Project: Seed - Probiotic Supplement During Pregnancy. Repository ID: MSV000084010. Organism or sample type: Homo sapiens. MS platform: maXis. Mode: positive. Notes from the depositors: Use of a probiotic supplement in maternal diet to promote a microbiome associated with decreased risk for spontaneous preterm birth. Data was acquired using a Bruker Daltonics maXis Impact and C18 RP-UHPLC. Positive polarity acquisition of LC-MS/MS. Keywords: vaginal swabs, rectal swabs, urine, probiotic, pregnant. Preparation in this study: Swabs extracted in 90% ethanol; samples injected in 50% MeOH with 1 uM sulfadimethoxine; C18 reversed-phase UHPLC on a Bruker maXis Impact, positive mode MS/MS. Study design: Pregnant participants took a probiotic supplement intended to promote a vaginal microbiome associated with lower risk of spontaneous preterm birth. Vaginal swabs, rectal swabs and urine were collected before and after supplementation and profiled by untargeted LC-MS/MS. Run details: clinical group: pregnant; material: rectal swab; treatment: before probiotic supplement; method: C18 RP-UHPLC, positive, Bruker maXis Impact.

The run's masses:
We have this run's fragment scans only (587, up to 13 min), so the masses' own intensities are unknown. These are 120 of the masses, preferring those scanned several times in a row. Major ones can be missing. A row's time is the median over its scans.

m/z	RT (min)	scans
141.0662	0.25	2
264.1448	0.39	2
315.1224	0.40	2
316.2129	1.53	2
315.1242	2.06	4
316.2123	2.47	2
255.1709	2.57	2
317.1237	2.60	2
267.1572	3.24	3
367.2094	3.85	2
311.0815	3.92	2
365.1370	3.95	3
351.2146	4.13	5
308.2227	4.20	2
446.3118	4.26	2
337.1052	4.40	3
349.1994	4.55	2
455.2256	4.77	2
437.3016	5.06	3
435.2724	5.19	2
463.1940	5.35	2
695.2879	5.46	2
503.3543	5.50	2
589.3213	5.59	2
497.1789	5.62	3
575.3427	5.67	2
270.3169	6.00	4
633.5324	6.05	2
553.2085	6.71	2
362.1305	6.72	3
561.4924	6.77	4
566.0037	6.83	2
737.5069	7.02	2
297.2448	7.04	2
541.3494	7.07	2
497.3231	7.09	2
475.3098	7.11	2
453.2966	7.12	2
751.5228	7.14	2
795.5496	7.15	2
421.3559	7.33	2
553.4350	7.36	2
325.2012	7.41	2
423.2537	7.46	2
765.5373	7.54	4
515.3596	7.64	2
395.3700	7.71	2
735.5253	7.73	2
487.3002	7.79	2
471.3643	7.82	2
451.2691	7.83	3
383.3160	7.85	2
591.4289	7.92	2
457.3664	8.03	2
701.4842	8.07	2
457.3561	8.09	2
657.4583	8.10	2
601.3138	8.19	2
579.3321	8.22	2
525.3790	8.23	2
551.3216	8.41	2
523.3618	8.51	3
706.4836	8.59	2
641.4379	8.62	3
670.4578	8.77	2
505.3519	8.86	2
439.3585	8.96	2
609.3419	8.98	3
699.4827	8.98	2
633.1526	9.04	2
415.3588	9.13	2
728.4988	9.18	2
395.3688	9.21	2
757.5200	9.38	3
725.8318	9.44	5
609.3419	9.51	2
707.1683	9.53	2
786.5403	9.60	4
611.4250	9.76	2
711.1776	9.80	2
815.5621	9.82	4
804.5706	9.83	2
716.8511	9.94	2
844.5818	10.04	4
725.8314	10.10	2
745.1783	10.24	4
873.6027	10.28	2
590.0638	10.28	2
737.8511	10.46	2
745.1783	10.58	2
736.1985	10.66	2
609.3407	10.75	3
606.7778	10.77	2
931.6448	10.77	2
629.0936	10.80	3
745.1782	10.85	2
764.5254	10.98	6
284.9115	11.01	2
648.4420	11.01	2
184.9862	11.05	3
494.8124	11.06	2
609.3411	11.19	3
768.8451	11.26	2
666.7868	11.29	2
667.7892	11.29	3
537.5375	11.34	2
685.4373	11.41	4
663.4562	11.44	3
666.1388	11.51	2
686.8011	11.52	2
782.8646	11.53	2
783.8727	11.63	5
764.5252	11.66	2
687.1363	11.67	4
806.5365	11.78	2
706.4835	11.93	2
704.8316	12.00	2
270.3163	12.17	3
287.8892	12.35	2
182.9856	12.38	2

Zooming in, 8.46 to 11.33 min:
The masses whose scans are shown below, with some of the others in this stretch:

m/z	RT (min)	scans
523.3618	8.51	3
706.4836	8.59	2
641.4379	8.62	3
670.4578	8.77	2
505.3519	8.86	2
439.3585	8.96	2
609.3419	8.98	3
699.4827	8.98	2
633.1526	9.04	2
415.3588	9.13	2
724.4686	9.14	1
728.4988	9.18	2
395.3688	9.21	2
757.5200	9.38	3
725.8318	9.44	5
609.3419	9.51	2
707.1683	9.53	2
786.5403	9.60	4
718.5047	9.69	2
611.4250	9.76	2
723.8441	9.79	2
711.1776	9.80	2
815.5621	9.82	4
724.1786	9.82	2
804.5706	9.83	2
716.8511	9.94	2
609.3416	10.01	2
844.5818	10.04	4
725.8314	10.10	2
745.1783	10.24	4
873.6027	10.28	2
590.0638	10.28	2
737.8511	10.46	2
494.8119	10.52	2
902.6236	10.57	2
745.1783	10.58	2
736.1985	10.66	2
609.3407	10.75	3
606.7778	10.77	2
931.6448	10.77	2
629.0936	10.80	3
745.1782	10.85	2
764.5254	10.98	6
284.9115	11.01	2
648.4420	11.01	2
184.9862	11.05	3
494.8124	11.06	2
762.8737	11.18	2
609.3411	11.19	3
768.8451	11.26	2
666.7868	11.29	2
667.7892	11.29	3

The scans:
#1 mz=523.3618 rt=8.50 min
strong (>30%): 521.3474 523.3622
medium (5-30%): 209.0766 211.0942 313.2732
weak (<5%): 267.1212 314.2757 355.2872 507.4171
Ion formula probably C28H52NaO7+.

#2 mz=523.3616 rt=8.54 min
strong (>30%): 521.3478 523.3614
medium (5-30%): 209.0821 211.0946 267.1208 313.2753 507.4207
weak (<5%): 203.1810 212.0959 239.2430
Ion formula probably C28H52NaO7+.

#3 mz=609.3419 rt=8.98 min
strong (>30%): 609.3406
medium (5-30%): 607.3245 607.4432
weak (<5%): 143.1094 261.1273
Ion formula probably C34H50NaO8+.

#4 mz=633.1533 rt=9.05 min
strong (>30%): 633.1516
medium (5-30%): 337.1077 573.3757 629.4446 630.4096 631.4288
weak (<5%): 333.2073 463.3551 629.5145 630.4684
Likely siloxane background ion. A better scan would help confirm this. Confidence 0.93.

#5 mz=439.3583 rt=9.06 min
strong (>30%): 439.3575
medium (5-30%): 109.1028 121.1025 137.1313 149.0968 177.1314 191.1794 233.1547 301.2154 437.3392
C30H47O2+; most likely C30H46O2 as [M+H]+. No structure assigned. Confidence 0.98.
Assigned peaks:
m/z 109.1028 C8H13+
m/z 121.1025 C9H13+
m/z 137.1313 C10H17+
m/z 149.0968 C10H13O+
m/z 191.1794 C14H23+
m/z 233.1547 C15H21O2+
m/z 301.2154 C20H29O2+
m/z 439.3575 C30H47O2+ precursor

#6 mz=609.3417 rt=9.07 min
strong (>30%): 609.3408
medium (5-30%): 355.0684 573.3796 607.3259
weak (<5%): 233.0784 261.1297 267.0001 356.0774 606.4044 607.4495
Likely siloxane background ion. A better scan would help confirm this. Confidence 0.93.

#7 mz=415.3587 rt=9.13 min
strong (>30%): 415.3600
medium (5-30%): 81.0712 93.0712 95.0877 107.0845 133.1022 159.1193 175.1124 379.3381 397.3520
C28H47O2+; most likely C28H46O2 as [M+H]+. No structure assigned. Confidence 0.84.
Assigned peaks:
m/z 81.0712 C6H9+
m/z 93.0712 C7H9+
m/z 107.0845 C8H11+
m/z 133.1022 C10H13+
m/z 175.1124 C12H15O+
m/z 379.3381 C28H43+ (2 H2O lost)
m/z 415.3600 C28H47O2+ precursor
Ranked candidates for C28H46O2 [M+H]+:
7-Ketocampesterol, CC(C)C(C)CCC(C)C1CCC2C3C(=O)C=C4CC(O)CCC4(C)C3CCC12C, p=7%
CC(CCCC(C)(C)C)C1CCC2C3C(=O)C=C4CC(O)CCC4(C)C3CCC12C, p=6%
CCC(CCCC1CCC2C3C(=O)C=C4CC(O)CCC4(C)C3CCC12C)C(C)C, p=5%
not listed, p=82%

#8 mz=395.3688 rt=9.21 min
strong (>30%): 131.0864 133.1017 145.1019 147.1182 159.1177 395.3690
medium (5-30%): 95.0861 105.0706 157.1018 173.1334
Ion formula probably C29H47+. Confidence 0.88.
Assigned peaks:
m/z 95.0861 C7H11+
m/z 105.0706 C8H9+
m/z 131.0864 C10H11+
m/z 133.1017 C10H13+
m/z 145.1019 C11H13+
m/z 147.1182 C11H15+
m/z 157.1018 C12H13+
m/z 159.1177 C12H15+
m/z 173.1334 C13H17+
m/z 395.3690 C29H47+ precursor
Ranked candidates:
Ikshusterol, CCC(CCC(C)C1CCC2C3C(O)C=C4CC(O)CCC4(C)C3CCC12C)C(C)C as [M+H-2H2O]+, p=19%
Stigmast-4-ene-3,6-diol, CCC(CCC(C)C1CCC2C3CC(O)C4=CC(O)CCC4(C)C3CCC12C)C(C)C as [M+H-2H2O]+, p=4%
CCC(CCC(C)C1CCC2C3C=CC4=CC=CCC4(C)C3CCC12C)C(C)C as [M+H]+, p=4%
not listed, p=73%

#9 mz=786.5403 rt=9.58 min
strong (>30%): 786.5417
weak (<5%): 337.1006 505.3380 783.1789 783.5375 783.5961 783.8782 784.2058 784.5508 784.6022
Ion formula probably C44H78NNaO7P+. Another ion of the same compound would help confirm this.

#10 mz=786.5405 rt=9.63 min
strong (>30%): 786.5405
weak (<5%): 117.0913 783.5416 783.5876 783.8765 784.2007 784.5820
Ion formula probably C44H78NNaO7P+. Another ion of the same compound would help confirm this.

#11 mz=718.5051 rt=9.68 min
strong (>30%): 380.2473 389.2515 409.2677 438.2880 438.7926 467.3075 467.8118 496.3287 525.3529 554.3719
Tentative formulas, best first: C38H73NO9P+ 0.13. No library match.

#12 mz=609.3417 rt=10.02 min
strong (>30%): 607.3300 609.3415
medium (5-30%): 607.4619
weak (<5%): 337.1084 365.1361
Ion formula probably C34H50NaO8+. A better scan would help confirm this.

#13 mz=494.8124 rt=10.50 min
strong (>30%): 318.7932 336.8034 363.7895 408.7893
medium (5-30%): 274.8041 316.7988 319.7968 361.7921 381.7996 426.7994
Likely inorganic or metal-containing ion. Confidence 0.80.

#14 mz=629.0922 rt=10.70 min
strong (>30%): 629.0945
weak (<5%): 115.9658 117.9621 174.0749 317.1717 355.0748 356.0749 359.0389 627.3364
Likely siloxane background ion. A better scan would help confirm this. Confidence 0.90.

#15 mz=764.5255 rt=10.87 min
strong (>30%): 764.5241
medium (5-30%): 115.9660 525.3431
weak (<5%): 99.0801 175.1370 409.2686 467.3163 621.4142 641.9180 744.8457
Ion formula probably C43H75NO8P+.
Assigned peaks:
m/z 99.0801 C6H11O+
m/z 764.5241 C43H75NO8P+ precursor

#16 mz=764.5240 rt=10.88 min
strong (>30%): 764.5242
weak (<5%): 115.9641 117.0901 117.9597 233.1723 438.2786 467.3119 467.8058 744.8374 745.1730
Ion formula probably C43H75NO8P+. A better scan would help confirm this.

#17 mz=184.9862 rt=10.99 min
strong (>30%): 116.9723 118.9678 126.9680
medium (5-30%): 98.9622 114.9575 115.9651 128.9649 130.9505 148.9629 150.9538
Likely inorganic or metal-containing ion. Confidence 0.80.

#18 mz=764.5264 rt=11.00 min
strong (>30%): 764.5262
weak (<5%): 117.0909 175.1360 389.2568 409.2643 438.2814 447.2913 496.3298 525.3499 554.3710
Ion formula probably C43H75NO8P+.
Assigned peaks:
m/z 117.0909 C6H13O2+
m/z 525.3499 C26H54O8P+
m/z 764.5262 C43H75NO8P+ precursor

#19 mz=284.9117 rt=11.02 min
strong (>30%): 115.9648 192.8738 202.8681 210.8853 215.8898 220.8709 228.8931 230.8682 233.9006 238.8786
Likely inorganic or metal-containing ion. Confidence 0.80.

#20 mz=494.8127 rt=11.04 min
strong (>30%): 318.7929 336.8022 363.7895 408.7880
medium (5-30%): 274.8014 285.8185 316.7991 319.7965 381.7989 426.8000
Likely inorganic or metal-containing ion. Confidence 0.80.

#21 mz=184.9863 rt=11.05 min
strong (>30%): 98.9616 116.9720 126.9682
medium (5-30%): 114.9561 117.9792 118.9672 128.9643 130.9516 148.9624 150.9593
Likely inorganic or metal-containing ion. Confidence 0.80.

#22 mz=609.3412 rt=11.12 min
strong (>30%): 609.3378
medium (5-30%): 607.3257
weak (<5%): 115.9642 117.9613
Ion formula probably C34H50NaO8+. A better scan would help confirm this.

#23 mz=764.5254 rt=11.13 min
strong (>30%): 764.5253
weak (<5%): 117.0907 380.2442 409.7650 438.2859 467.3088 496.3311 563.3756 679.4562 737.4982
Ion formula probably C43H75NO8P+. A better scan would help confirm this. Confidence 0.72.
Assigned peaks:
m/z 117.0907 C6H13O2+
m/z 380.2442 C21H34NO5+
m/z 467.3088 C23H48O7P+
m/z 563.3756 C29H56O8P+
m/z 764.5253 C43H75NO8P+ precursor

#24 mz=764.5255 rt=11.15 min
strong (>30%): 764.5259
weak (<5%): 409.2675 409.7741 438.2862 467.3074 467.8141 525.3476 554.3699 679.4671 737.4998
Ion formula probably C43H75NO8P+. A better scan would help confirm this.

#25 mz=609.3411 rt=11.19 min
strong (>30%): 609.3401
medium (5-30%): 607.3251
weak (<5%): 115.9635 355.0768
Ion formula probably C34H50NaO8+.

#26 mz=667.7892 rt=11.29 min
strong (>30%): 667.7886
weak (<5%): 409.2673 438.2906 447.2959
Likely inorganic or metal-containing ion. A better scan would help confirm this. Confidence 0.75.

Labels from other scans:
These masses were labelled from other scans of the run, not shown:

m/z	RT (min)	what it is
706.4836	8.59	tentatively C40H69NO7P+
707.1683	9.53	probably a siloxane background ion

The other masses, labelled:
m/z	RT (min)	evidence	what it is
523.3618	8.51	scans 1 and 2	tentatively C28H52NaO7+
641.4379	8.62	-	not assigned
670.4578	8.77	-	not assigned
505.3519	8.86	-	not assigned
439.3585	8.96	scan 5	probably C30H46O2 [M+H]+
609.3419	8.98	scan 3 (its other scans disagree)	tentatively C34H50NaO8+
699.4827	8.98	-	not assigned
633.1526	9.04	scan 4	probably a siloxane background ion
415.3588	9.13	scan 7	probably C28H46O2 [M+H]+
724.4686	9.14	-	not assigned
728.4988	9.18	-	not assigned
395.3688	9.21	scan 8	tentatively C29H47+
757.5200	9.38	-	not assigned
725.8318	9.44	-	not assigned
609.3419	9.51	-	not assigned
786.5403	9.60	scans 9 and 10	tentatively C44H78NNaO7P+
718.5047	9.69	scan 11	not assigned
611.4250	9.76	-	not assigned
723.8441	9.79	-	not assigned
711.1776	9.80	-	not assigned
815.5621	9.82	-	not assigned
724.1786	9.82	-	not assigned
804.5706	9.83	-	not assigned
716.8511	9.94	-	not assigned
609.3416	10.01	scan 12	tentatively C34H50NaO8+
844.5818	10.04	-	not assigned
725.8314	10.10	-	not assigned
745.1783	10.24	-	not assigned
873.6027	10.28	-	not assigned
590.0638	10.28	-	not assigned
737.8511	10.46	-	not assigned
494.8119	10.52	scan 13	probably an inorganic or metal-containing ion
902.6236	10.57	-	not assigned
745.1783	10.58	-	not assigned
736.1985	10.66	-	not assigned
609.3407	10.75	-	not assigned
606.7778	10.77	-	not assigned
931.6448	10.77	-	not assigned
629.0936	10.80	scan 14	probably a siloxane background ion
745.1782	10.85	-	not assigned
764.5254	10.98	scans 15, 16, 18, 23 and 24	tentatively C43H75NO8P+
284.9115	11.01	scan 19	probably an inorganic or metal-containing ion
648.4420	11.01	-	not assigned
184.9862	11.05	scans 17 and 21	probably an inorganic or metal-containing ion
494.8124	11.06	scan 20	probably an inorganic or metal-containing ion
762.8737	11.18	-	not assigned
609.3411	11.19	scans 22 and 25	tentatively C34H50NaO8+
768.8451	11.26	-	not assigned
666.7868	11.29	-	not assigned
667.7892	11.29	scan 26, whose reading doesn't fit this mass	not assigned